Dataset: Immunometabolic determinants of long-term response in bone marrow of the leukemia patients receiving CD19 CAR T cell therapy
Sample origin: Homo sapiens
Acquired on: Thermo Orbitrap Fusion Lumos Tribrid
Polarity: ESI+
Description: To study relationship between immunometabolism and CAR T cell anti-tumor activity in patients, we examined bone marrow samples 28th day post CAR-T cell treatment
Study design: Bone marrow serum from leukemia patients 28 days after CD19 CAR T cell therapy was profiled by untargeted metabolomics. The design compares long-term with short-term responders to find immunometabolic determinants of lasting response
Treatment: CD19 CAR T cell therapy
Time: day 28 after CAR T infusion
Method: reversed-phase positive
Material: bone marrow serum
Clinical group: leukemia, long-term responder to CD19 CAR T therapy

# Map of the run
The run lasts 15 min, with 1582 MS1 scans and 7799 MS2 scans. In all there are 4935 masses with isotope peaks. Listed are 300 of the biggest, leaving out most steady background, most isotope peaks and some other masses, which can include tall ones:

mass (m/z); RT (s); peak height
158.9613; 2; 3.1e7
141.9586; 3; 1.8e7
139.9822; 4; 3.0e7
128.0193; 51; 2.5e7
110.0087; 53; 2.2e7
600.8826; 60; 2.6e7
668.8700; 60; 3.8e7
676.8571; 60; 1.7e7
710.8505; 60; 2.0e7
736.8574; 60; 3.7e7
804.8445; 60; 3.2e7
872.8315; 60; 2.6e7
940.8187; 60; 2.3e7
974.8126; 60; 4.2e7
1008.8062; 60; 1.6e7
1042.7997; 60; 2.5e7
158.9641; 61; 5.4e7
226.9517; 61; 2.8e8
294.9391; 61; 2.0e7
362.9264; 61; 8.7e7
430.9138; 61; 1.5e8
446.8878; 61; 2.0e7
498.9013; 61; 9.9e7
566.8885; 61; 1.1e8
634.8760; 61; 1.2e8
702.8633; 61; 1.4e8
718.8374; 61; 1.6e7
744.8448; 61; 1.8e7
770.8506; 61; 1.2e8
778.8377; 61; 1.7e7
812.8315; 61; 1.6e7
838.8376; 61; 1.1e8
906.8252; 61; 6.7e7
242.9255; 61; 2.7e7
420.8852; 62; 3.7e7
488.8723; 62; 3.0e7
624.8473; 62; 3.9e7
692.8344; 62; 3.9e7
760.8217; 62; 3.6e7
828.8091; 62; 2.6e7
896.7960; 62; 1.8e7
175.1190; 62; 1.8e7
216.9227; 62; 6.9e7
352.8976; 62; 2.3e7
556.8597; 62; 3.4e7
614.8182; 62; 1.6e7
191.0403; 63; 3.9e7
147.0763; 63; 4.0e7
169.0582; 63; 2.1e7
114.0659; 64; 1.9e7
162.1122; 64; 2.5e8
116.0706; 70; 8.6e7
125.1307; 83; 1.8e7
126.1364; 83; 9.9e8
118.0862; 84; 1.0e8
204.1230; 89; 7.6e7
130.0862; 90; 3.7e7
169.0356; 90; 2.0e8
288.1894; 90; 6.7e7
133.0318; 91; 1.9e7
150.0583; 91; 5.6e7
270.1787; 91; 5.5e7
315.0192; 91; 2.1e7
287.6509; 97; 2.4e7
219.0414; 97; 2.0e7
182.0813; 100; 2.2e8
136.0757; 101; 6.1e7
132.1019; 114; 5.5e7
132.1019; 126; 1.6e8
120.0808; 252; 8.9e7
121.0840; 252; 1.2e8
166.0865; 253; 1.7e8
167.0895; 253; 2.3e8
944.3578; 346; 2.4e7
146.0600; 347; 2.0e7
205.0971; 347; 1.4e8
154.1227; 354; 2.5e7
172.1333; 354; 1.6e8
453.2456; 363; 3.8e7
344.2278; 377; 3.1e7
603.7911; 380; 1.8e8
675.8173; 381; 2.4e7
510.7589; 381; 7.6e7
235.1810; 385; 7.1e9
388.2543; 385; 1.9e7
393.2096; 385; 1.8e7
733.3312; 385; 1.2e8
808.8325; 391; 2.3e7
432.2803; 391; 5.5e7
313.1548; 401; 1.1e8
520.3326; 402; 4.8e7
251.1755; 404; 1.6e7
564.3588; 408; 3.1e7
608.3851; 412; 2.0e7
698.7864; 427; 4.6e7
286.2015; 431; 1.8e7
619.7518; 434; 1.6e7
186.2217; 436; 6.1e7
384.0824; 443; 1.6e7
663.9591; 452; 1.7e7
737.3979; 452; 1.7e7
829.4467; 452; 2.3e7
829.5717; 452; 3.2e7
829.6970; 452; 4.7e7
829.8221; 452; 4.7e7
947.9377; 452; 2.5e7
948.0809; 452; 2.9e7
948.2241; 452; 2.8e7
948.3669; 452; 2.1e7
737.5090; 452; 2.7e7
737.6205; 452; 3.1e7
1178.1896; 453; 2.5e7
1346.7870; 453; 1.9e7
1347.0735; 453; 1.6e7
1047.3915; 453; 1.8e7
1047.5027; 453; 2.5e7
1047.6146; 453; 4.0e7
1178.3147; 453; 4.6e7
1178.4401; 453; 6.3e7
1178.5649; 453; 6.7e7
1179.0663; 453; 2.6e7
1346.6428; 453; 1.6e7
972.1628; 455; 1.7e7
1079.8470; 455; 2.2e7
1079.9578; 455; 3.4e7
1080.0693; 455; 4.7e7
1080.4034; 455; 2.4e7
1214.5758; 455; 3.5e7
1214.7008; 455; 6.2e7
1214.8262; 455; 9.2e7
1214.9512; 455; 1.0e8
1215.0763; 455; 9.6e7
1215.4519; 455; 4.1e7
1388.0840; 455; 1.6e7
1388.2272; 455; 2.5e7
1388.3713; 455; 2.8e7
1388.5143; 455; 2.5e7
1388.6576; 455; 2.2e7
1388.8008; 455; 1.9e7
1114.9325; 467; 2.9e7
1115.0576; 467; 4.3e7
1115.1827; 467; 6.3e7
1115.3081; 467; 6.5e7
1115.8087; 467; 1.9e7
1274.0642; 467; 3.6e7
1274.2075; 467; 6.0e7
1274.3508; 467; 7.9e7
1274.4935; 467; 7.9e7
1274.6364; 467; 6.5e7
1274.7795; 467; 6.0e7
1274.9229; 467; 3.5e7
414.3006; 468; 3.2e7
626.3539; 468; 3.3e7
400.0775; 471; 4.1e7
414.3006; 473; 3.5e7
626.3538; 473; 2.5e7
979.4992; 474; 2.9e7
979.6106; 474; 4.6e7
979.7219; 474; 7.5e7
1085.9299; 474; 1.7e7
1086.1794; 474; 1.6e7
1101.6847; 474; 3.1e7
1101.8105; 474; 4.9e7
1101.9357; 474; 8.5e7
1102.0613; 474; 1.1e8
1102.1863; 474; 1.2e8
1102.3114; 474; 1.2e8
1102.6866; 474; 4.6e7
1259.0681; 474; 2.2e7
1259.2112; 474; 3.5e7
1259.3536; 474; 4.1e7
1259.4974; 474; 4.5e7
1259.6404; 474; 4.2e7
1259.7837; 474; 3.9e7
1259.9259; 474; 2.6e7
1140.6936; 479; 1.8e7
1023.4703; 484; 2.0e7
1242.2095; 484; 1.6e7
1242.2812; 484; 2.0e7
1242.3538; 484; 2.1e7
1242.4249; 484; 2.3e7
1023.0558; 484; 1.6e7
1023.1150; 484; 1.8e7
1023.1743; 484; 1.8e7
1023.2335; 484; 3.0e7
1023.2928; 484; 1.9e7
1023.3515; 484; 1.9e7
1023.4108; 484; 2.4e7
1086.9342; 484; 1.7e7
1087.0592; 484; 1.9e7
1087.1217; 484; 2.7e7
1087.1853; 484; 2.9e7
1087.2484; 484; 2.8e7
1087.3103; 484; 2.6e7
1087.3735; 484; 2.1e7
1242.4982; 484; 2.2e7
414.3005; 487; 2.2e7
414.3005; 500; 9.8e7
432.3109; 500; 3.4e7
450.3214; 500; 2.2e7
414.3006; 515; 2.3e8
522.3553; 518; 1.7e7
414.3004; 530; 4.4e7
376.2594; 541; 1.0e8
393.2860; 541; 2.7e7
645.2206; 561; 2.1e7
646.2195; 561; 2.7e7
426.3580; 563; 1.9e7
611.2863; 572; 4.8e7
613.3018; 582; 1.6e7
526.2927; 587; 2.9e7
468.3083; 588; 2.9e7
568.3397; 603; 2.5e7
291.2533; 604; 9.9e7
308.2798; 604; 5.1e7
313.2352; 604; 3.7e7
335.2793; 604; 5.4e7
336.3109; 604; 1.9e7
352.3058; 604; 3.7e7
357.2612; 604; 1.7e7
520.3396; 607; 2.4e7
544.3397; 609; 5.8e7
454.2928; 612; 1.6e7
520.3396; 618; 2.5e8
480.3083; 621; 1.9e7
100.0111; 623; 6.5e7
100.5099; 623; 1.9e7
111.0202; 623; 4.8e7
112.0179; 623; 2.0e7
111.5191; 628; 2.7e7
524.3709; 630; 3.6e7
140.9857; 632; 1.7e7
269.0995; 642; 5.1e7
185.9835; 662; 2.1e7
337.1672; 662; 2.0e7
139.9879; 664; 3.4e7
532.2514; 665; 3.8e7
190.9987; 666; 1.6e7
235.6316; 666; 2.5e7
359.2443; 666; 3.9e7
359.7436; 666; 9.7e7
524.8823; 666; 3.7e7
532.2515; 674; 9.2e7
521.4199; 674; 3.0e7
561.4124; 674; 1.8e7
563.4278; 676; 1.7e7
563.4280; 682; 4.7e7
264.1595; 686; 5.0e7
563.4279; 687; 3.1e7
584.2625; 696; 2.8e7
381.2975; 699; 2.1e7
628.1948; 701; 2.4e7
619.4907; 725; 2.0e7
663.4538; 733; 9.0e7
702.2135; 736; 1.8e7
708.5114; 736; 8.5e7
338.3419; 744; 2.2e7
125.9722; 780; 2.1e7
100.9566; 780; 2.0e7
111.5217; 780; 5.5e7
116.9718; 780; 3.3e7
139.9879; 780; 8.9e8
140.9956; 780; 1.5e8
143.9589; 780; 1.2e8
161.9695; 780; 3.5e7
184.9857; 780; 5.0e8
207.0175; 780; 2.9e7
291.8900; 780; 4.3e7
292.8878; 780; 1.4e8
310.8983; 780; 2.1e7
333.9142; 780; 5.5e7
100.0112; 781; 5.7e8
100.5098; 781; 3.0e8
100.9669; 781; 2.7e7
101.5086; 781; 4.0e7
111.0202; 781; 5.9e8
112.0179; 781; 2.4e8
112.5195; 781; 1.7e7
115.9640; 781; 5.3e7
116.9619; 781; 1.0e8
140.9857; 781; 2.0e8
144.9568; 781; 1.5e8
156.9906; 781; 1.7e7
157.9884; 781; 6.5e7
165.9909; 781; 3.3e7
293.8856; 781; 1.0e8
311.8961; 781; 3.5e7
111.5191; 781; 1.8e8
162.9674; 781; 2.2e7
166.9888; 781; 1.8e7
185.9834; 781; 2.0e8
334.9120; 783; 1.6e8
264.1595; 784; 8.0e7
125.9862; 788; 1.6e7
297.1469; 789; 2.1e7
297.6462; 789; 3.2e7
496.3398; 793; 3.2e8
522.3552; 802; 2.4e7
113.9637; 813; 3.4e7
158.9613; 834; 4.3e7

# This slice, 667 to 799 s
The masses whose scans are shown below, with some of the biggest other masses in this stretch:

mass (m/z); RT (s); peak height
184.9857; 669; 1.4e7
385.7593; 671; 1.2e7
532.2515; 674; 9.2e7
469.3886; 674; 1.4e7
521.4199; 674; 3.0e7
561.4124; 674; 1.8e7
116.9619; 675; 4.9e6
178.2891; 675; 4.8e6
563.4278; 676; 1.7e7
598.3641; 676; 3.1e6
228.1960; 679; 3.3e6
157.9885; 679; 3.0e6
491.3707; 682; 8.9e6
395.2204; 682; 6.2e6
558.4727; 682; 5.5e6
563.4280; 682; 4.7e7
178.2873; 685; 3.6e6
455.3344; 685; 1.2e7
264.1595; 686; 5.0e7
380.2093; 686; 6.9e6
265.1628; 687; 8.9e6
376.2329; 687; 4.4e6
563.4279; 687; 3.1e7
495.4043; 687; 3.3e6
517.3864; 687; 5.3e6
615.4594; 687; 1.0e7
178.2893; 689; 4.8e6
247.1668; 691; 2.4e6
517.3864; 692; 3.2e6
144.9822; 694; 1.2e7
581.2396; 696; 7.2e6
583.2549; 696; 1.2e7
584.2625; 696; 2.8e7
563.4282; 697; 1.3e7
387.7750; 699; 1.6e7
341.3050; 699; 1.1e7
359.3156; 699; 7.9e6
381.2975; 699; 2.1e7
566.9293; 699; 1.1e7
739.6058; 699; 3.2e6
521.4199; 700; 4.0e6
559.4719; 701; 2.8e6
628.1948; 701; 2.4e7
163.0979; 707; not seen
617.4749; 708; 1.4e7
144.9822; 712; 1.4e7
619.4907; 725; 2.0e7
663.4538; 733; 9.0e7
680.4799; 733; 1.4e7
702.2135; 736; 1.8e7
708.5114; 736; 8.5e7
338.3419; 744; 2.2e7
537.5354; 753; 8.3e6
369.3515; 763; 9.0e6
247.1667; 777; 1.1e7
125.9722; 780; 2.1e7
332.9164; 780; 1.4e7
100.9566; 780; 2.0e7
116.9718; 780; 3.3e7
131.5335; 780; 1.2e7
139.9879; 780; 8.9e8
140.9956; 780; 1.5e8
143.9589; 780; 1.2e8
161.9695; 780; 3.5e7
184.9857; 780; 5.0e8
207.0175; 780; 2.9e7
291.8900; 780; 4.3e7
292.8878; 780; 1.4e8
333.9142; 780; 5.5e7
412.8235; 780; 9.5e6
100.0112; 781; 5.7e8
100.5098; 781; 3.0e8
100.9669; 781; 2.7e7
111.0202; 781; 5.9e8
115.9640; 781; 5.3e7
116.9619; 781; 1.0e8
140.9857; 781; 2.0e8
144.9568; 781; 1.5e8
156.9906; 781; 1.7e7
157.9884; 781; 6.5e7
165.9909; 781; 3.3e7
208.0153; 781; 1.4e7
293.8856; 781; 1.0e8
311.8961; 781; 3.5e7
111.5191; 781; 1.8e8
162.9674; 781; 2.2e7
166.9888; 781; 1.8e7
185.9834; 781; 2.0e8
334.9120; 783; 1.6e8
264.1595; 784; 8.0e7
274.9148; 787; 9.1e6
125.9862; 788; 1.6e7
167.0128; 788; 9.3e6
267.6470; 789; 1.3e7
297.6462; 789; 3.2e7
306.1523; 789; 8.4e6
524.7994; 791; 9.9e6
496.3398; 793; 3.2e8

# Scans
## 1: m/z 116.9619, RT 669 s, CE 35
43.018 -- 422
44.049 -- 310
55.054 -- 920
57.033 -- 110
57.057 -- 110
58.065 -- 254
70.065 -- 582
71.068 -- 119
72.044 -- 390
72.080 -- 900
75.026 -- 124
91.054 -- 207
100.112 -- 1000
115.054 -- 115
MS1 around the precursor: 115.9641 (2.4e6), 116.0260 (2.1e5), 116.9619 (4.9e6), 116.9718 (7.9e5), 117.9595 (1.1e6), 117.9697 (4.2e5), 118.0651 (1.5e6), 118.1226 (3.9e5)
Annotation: Not annotated.

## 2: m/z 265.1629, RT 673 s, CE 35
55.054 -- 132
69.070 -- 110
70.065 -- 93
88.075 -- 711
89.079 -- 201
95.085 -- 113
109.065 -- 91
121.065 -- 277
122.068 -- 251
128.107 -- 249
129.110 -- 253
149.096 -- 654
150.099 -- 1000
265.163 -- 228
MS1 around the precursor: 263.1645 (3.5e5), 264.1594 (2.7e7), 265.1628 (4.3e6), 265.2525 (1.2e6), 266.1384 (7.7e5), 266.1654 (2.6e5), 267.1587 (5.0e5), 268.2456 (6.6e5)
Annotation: Likely formula C15H21NO3 ([M+H]+, ion C15H22NO3+). Likely class: Organooxygen compounds. What was isolated is the M+1 isotope of that ion.

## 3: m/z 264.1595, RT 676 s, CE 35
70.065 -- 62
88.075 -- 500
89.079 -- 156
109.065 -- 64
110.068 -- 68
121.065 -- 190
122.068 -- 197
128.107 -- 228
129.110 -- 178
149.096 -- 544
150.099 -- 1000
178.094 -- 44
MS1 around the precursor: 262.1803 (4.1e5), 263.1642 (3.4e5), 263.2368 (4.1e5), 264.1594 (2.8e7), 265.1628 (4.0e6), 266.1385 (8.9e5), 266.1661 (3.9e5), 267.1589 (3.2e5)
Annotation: Likely formula C15H21NO3 ([M+H]+, ion C15H22NO3+). Much of the strong signal is not assigned to this ion.

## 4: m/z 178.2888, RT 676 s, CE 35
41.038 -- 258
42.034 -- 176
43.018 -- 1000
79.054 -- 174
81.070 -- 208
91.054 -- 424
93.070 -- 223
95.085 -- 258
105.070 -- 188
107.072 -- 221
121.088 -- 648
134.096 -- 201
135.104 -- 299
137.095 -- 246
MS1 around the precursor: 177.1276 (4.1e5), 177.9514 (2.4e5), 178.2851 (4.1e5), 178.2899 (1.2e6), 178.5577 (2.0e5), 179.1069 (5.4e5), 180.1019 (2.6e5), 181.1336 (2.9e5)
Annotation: Unknown.

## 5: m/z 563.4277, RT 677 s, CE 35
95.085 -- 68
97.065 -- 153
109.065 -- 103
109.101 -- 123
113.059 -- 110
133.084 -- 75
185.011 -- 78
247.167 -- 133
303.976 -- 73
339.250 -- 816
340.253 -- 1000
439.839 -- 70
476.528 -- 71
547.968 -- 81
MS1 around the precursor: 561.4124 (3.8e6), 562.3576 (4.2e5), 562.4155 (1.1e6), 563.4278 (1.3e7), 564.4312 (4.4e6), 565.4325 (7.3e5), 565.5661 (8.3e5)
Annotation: Likely formula C32H60O6 ([M+Na]+, ion C32H60NaO6+). This ion alone may not settle the call.
Fragment ions:
- 95.085: C7H11+
- 97.065: C6H9O+
- 109.065: C7H9O+
- 109.101: C8H13+
- 113.059: C6H9O2+
- 247.167: C14H24NaO2+
- 339.250: C18H36NaO4+

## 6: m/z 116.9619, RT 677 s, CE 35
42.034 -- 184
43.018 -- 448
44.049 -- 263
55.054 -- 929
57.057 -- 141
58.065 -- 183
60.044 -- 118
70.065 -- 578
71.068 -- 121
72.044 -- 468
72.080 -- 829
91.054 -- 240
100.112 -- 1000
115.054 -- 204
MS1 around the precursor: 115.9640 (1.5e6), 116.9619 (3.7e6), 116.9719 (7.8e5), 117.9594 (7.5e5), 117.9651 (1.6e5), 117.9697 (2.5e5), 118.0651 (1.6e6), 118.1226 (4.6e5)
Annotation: Unassigned.

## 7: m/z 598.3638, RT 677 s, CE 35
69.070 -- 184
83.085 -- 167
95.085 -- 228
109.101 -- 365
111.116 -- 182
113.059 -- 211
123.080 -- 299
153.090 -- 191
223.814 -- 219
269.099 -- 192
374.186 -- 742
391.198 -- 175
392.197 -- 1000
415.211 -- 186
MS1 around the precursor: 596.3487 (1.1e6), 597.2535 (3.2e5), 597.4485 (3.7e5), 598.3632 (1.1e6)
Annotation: Low-mass fragments fit 123.080 C8H11O+, 113.059 C6H9O2+, 111.116 C8H15+, 109.101 C8H13+, 95.085 C7H11+, 83.085 C6H11+, 69.070 C5H9+.

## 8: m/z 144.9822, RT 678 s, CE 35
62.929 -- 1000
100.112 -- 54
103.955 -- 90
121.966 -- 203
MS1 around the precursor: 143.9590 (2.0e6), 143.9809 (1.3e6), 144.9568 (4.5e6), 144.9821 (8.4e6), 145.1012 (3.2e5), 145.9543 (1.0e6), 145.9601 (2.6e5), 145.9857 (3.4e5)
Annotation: Likely inorganic or metal-containing ion.

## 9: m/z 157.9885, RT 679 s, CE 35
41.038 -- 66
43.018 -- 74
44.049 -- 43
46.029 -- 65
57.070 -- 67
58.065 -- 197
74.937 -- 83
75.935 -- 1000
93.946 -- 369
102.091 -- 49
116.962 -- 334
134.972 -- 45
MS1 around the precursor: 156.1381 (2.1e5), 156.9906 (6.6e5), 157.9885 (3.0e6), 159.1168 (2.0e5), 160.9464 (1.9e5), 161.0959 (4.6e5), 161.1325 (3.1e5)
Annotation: Likely inorganic or metal-containing ion.

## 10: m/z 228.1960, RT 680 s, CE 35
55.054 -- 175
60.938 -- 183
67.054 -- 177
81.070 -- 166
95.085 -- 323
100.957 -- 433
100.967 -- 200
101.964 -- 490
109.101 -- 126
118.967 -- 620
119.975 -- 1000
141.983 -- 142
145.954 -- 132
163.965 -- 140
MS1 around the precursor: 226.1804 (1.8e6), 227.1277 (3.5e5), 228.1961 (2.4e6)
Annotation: Tentative composition C13H26NO2+. Much of the strong signal is not assigned to this ion.

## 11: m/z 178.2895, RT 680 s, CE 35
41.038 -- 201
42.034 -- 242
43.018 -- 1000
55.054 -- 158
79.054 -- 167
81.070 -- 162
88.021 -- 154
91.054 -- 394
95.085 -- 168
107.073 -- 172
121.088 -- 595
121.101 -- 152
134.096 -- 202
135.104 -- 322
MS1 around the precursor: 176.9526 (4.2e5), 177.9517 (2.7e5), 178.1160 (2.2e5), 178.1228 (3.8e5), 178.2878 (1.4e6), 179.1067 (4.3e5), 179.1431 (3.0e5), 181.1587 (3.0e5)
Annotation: Unknown.

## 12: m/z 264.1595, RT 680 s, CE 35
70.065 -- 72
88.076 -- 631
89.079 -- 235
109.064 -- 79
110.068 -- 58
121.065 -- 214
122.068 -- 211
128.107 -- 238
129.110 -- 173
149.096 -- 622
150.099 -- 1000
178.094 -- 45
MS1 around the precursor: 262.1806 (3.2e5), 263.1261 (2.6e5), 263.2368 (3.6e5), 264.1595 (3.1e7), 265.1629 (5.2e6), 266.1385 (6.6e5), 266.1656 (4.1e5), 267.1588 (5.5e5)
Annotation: Likely formula C15H21NO3 ([M+H]+, ion C15H22NO3+).
Ranked candidates for C15H21NO3 [M+H]+:
- 1-(4-methoxyphenyl)-2-methyl-2-morpholin-4-ylpropan-1-one, COc1ccc(C(=O)C(C)(C)N2CCOCC2)cc1: 0.27
- 1-(3-methoxyphenyl)-2-methyl-2-morpholin-4-ylpropan-1-one, COc1cccc(C(=O)C(C)(C)N2CCOCC2)c1: 0.05
- 2-(4-methoxyphenyl)-2-methyl-1-morpholin-4-ylpropan-1-one, COc1ccc(C(C)(C)C(=O)N2CCOCC2)cc1: 0.04
- something else: 0.64
Fragment ions:
- 70.065: C4H8N+ (loss of C11H14O3)
- 88.076: C4H10NO+ (loss of C11H12O2)
- 109.064: C7H9O+ (loss of C8H13NO2)
- 121.065: C8H9O+ (loss of C7H13NO2)
- 128.107: C7H14NO+ (loss of C8H8O2)
- 149.096: C10H13O+ (loss of C5H9NO2)

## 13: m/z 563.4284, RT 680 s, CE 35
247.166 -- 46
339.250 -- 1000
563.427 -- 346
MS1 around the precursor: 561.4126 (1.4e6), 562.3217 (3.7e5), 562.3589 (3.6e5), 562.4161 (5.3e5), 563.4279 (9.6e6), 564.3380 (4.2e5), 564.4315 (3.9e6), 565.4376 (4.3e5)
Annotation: Tentative composition C32H60NaO6+.
Fragment ions:
- 247.166: C14H24NaO2+
- 339.250: C18H36NaO4+
- 563.427: precursor

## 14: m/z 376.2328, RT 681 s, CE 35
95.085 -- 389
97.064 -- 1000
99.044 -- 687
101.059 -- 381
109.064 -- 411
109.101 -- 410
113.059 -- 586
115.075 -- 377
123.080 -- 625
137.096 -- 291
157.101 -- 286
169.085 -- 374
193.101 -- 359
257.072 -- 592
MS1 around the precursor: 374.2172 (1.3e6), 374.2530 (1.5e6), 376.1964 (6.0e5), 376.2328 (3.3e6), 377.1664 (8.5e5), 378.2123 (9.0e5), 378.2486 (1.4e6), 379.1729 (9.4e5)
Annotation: Likely formula C18H30O7 ([M+NH4]+, ion C18H34NO7+).
Fragment ions:
- 95.085: C7H11+
- 97.064: C6H9O+
- 99.044: C5H7O2+
- 101.059: C5H9O2+
- 109.064: C7H9O+
- 109.101: C8H13+
- 113.059: C6H9O2+
- 115.075: C6H11O2+
- 123.080: C8H11O+
- 137.096: C9H13O+
- 157.101: C12H13+
- 169.085: C9H13O3+
- 193.101: C15H13+

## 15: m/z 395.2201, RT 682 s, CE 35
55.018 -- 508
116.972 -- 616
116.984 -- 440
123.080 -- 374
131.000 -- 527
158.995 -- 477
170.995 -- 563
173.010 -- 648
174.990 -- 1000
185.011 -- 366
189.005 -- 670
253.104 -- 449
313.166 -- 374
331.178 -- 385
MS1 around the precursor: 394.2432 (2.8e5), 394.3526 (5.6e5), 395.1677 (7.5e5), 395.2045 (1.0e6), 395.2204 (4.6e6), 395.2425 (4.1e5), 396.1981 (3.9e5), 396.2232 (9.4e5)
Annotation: Low-mass fragments fit 123.080 C8H11O+, 55.018 C3H3O+.

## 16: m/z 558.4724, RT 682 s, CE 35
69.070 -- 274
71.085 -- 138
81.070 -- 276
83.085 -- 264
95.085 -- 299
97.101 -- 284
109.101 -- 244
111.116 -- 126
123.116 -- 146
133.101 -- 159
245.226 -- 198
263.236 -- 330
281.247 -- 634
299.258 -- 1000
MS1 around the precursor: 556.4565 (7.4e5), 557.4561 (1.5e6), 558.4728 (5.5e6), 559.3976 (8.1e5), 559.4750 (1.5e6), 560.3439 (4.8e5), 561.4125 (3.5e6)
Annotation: Likely formula C32H60O6 ([M+NH4]+, ion C32H64NO6+).
Fragment ions:
- 69.070: C5H9+
- 71.085: C5H11+
- 81.070: C6H9+
- 83.085: C6H11+
- 95.085: C7H11+
- 97.101: C7H13+
- 109.101: C8H13+
- 111.116: C8H15+
- 123.116: C9H15+
- 133.101: C10H13+
- 245.226: C18H29+
- 263.236: C18H31O+
- 281.247: C18H33O2+
- 299.258: C18H35O3+

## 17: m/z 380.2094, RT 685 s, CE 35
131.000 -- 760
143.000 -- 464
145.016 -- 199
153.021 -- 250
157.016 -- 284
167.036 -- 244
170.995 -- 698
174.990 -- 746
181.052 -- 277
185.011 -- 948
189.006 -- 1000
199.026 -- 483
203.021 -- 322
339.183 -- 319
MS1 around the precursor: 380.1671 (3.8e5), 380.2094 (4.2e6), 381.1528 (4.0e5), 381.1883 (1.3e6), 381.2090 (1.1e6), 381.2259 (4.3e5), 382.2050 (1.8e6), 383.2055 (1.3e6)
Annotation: Likely metal adduct ion.

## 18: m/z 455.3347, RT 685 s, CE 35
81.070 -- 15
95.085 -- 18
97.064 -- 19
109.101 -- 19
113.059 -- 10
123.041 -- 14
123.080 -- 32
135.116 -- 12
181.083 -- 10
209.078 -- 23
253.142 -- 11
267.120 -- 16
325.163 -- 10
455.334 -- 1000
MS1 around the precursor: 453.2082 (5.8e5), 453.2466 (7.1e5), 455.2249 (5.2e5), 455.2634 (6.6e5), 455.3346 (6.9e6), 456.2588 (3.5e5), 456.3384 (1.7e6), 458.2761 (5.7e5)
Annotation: Low-mass fragments fit 135.116 C10H15+, 123.080 C8H11O+, 113.059 C6H9O2+, 109.101 C8H13+, 97.064 C6H9O+, 95.085 C7H11+, 81.070 C6H9+.

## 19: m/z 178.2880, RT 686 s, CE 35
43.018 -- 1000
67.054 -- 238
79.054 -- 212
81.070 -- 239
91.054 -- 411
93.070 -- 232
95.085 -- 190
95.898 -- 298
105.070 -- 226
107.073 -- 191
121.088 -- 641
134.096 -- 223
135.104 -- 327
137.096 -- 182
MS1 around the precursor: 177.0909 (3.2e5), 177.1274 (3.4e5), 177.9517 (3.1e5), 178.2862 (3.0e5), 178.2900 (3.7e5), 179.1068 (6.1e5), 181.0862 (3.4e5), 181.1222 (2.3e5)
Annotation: No annotation. The spectrum may be mixed.

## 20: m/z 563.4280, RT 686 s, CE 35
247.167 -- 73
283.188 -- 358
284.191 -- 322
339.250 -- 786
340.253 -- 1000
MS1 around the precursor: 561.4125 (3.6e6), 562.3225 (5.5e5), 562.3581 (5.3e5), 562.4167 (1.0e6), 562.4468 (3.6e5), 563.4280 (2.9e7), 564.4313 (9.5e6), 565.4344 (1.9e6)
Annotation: Tentative composition C32H60NaO6+. This ion alone may not settle the call. Much of the strong signal is not assigned to this ion.

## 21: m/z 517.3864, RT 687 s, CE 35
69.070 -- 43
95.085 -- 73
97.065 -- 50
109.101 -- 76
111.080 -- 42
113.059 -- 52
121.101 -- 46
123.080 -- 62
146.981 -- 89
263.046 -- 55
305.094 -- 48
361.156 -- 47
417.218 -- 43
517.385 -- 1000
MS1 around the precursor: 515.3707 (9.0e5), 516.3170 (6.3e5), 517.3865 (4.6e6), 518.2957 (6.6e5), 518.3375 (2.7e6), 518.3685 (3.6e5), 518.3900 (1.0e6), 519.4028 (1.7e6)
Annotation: Low-mass fragments fit 123.080 C8H11O+, 121.101 C9H13+, 113.059 C6H9O2+, 111.080 C7H11O+, 109.101 C8H13+, 97.065 C6H9O+, 95.085 C7H11+, 69.070 C5H9+.

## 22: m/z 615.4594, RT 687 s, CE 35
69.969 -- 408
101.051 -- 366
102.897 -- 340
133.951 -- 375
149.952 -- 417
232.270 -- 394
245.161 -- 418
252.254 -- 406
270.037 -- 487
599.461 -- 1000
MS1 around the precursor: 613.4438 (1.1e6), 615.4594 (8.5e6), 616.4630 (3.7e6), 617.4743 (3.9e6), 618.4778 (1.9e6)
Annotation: The ion is C36H64NaO6+. This scan alone may not settle the call. Much of the strong signal is not assigned to this ion.

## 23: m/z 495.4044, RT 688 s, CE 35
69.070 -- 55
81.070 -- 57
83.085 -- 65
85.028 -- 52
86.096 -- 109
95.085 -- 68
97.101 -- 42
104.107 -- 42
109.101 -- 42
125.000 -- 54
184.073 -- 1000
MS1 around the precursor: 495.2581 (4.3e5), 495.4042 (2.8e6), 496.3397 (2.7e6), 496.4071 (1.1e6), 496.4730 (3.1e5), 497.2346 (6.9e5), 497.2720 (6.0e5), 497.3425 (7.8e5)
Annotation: Low-mass fragments fit 95.085 C7H11+, 86.096 C5H12N+, 85.028 C4H5O2+, 83.085 C6H11+, 81.070 C6H9+, 69.070 C5H9+.

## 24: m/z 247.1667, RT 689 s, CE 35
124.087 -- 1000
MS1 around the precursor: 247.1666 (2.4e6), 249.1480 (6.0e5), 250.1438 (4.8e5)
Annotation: Tentative composition C12H19N6+.
Fragment ions:
- 124.087: C6H10N3+ (loss of C6H9N3)

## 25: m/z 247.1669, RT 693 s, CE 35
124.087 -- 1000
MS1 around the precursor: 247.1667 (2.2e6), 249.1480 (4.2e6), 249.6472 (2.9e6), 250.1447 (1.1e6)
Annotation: Tentative composition C12H19N6+.
Fragment ions:
- 124.087: C6H10N3+ (loss of C6H9N3)

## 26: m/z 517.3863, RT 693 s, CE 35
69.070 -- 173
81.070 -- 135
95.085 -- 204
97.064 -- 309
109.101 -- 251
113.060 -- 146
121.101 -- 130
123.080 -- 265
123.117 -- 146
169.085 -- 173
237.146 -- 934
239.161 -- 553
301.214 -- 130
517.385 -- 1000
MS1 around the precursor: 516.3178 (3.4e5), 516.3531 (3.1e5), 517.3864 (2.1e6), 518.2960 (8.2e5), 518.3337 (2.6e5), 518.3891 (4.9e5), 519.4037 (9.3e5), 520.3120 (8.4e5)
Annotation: Low-mass fragments fit 169.085 C9H13O3+, 123.117 C9H15+, 123.080 C8H11O+, 121.101 C9H13+, 113.060 C6H9O2+, 109.101 C8H13+, 97.064 C6H9O+, 95.085 C7H11+, 81.070 C6H9+, 69.070 C5H9+. Ranked ion formulas (unconfirmed): C30H54NaO5+ 0.43.

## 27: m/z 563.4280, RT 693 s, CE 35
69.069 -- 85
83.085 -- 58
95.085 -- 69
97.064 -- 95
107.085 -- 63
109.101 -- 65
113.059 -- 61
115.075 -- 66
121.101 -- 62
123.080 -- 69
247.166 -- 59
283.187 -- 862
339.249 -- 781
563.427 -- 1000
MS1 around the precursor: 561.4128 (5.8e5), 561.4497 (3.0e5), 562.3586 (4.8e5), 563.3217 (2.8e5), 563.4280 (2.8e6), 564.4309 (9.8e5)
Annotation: Tentative composition C32H60NaO6+.
Fragment ions:
- 69.069: C5H9+
- 83.085: C6H11+
- 95.085: C7H11+
- 97.064: C6H9O+
- 107.085: C8H11+
- 109.101: C8H13+
- 113.059: C6H9O2+
- 115.075: C6H11O2+
- 121.101: C9H13+
- 123.080: C8H11O+
- 247.166: C14H24NaO2+
- 283.187: C14H28NaO4+
- 339.249: C18H36NaO4+
- 563.427: precursor

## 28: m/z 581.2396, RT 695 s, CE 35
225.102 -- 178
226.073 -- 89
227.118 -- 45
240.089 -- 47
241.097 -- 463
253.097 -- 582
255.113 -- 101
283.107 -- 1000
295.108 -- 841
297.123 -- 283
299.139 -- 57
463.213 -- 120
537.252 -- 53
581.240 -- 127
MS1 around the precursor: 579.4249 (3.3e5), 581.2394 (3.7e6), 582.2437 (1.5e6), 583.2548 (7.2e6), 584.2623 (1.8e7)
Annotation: Tentative composition C33H33N4O6+.
Fragment ions:
- 225.102: C14H13N2O+
- 227.118: C14H15N2O+
- 241.097: C14H13N2O2+
- 253.097: C15H13N2O2+
- 255.113: C15H15N2O2+
- 283.107: C16H15N2O3+
- 295.108: C17H15N2O3+
- 297.123: C17H17N2O3+
- 299.139: C17H19N2O3+
- 463.213: C31H29NO3+•
- 581.240: precursor

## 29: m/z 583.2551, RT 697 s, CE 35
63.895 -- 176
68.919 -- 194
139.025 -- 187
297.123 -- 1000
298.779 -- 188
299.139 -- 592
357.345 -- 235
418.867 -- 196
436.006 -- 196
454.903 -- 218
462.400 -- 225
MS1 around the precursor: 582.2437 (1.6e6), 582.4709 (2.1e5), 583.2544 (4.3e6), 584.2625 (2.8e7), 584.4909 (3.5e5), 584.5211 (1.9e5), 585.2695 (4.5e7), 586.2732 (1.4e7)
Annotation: Not annotated.

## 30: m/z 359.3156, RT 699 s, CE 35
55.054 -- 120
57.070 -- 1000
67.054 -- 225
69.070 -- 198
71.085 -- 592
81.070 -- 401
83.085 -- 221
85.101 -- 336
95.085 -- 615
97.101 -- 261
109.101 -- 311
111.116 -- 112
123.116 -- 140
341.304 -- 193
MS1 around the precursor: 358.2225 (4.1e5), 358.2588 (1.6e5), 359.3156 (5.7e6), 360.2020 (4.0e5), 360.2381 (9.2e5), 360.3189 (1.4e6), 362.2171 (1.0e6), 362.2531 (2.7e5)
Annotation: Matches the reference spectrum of MG 18:0: C21H42O4, ion [M+H]+.
Fragment ions:
- 55.054: C4H7+
- 57.070: C4H9+
- 67.054: C5H7+
- 69.070: C5H9+
- 71.085: C5H11+
- 81.070: C6H9+
- 83.085: C6H11+
- 85.101: C6H13+
- 95.085: C7H11+
- 97.101: C7H13+
- 109.101: C8H13+
- 111.116: C8H15+
- 123.116: C9H15+
- 341.304: C21H41O3+ (loss of H2O)

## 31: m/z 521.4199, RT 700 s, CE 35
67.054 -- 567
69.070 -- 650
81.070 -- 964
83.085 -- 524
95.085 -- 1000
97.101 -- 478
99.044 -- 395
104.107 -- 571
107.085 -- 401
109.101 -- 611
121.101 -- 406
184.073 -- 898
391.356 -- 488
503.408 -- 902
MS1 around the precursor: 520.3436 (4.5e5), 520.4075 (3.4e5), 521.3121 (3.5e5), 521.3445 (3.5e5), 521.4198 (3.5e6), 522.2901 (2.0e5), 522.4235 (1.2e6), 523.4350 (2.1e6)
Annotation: Precursor loses H2O to 503.408. Low-mass fragments fit 121.101 C9H13+, 109.101 C8H13+, 107.085 C8H11+, 104.107 C5H14NO+, 99.044 C5H7O2+, 97.101 C7H13+, 95.085 C7H11+, 83.085 C6H11+, 81.070 C6H9+, 69.070 C5H9+, 67.054 C5H7+.

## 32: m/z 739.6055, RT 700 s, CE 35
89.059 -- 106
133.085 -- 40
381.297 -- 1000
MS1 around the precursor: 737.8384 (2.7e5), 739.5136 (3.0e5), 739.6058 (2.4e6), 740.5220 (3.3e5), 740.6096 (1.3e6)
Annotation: Appears at about the same time as scan 30, and the two masses fit one molecule, C21H42O4, as [M+H]+ there and [2M+Na]+ here. That would make the ion C42H84NaO8+.
Fragment ions:
- 381.297: C21H42NaO4+

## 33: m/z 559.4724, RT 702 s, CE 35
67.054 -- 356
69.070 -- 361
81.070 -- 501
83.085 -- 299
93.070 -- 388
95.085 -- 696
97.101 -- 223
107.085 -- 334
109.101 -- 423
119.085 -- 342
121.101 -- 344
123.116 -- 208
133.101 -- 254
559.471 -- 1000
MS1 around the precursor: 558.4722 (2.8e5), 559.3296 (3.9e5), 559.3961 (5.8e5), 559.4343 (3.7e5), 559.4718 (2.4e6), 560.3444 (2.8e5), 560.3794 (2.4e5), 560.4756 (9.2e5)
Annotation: Tentative composition C36H63O4+.
Fragment ions:
- 67.054: C5H7+
- 69.070: C5H9+
- 81.070: C6H9+
- 83.085: C6H11+
- 93.070: C7H9+
- 95.085: C7H11+
- 97.101: C7H13+
- 107.085: C8H11+
- 109.101: C8H13+
- 119.085: C9H11+
- 121.101: C9H13+
- 123.116: C9H15+
- 133.101: C10H13+
- 559.471: precursor

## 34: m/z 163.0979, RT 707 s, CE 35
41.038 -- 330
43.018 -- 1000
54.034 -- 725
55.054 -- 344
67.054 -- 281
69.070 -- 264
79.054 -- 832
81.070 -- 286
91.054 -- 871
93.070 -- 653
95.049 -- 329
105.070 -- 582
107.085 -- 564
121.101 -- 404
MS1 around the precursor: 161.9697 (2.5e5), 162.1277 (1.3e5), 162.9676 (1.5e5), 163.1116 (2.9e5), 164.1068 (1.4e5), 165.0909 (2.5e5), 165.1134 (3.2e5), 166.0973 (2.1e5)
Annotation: The ion is C8H11N4+.
Fragment ions:
- 41.038: C3H5+ (loss of C5H6N4)
- 54.034: C3H4N+ (loss of C5H7N3)
- 55.054: C4H7+ (loss of C4H4N4)
- 67.054: C5H7+ (loss of C3H4N4)
- 69.070: C5H9+ (loss of C3H2N4)
- 79.054: C6H7+ (loss of C2H4N4)
- 81.070: C6H9+ (loss of C2H2N4)

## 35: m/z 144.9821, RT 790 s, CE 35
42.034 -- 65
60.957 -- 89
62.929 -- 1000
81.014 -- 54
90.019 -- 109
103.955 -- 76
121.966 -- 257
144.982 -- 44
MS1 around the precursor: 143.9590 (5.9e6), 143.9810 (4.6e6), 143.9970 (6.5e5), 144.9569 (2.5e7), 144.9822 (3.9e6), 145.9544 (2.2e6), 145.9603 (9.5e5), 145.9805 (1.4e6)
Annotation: Likely inorganic or metal-containing ion. The spectrum may be mixed.

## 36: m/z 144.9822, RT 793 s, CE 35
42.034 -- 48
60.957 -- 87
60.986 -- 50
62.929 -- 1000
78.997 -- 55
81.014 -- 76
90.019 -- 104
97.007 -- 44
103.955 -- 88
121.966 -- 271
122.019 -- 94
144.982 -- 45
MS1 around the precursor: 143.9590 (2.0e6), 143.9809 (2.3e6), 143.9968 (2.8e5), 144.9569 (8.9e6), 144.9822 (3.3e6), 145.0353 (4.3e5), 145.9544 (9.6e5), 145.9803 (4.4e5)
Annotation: Likely inorganic or metal-containing ion. The spectrum may be mixed.

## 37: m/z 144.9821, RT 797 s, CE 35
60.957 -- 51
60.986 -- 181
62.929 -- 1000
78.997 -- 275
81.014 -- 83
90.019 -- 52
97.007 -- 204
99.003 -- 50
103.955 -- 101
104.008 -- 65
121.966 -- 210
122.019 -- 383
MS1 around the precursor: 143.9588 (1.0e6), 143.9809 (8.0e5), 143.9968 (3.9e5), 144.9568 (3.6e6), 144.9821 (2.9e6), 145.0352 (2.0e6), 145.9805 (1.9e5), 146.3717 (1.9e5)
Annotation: Likely inorganic or metal-containing ion. The spectrum may be mixed.

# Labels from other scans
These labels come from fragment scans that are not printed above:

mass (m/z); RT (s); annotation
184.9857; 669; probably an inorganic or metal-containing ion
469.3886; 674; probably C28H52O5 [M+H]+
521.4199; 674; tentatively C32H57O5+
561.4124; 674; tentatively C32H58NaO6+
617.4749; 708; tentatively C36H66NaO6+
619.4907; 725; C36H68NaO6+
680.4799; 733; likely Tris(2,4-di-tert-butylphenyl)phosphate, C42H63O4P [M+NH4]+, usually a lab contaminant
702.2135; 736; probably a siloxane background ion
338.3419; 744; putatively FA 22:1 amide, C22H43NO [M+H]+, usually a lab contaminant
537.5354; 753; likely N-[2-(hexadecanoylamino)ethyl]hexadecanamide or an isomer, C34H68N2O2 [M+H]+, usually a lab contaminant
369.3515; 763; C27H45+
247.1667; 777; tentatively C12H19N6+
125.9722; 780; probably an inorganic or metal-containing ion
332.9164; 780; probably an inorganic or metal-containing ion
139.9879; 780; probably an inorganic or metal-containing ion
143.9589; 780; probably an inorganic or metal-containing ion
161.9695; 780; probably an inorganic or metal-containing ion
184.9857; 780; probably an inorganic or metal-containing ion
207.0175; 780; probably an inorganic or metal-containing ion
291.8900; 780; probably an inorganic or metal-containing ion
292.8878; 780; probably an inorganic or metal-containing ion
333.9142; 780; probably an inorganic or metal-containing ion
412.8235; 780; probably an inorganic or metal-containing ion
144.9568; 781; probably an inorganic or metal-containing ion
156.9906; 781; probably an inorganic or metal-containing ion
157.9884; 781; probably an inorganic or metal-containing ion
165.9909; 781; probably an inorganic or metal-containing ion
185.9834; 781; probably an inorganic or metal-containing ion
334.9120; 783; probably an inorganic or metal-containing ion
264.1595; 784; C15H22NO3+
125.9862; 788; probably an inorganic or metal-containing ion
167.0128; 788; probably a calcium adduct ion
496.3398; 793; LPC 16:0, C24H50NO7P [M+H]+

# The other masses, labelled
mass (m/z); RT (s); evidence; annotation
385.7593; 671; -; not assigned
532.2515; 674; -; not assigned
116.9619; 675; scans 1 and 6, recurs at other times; not assigned (perhaps background, or a peak's tail)
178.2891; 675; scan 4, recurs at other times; not assigned (perhaps background, or a peak's tail)
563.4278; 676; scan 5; probably C32H60O6 [M+Na]+
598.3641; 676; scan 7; not assigned
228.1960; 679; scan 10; tentatively C13H26NO2+ (the spectrum may be mixed)
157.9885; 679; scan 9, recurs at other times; probably an inorganic or metal-containing ion (perhaps background, or a peak's tail)
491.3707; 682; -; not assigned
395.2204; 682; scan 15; not assigned
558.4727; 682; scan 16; probably C32H60O6 [M+NH4]+
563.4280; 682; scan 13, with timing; probably [M+Na]+ of the molecule that gives 558.4727 (C32H60O6)
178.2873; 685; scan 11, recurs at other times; not assigned (perhaps background, or a peak's tail)
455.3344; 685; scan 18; not assigned
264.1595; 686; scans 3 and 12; probably C15H21NO3 [M+H]+ (the spectrum may be mixed)
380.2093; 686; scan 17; probably a metal adduct ion
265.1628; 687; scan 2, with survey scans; probably an isotope peak of 264.1595
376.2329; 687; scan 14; probably C18H30O7 [M+NH4]+
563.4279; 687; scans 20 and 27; tentatively C32H60NaO6+ (the spectrum may be mixed)
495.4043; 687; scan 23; not assigned
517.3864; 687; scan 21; not assigned
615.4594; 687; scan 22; probably C36H64NaO6+ (the spectrum may be mixed)
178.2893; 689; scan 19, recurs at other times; not assigned (perhaps background, or a peak's tail)
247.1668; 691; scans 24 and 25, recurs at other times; tentatively C12H19N6+ (perhaps background, or a peak's tail)
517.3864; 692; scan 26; not assigned
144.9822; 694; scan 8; probably an inorganic or metal-containing ion
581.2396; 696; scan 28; tentatively C33H33N4O6+
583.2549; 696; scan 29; not assigned
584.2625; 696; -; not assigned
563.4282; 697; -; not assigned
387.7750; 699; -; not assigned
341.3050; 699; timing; probably [M+H-H2O]+ of the molecule that gives 359.3156 (putatively MG 18:0)
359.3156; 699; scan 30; putatively MG 18:0, C21H42O4 [M+H]+
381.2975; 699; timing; probably [M+Na]+ of the molecule that gives 359.3156 (putatively MG 18:0)
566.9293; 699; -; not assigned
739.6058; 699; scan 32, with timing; probably [2M+Na]+ of the molecule that gives 359.3156 (putatively MG 18:0)
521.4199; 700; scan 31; not assigned
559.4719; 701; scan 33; tentatively C36H63O4+
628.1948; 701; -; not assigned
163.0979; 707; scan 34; C8H11N4+ (not in the survey scan, so doubtful)
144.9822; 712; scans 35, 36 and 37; probably an inorganic or metal-containing ion
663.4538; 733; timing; probably [M+H]+ of the molecule that gives 680.4799 (likely Tris(2,4-di-tert-butylphenyl)phosphate), usually a lab contaminant
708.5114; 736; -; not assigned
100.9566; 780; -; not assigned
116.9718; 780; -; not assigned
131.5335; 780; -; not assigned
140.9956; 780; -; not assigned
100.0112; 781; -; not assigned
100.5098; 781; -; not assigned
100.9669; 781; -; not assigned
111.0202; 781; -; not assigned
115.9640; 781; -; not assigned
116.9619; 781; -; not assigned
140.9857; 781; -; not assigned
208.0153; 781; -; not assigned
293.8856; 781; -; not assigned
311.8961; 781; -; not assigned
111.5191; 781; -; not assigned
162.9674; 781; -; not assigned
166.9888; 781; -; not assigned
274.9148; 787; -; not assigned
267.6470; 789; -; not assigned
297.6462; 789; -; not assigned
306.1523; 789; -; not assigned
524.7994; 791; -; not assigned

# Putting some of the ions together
- At 682 s, 2 masses probably come from one molecule, C32H60O6: 558.4727 [M+NH4]+ and 563.4280 [M+Na]+.
- At 699 s, 4 masses probably come from one molecule, putatively MG 18:0 (C21H42O4): 359.3156 [M+H]+, 381.2975 [M+Na]+, 341.3050 [M+H-H2O]+ and 739.6058 [2M+Na]+.
- At 733 s, 2 masses probably come from one molecule, likely Tris(2,4-di-tert-butylphenyl)phosphate (C42H63O4P), usually a lab contaminant: 680.4799 [M+NH4]+ and 663.4538 [M+H]+.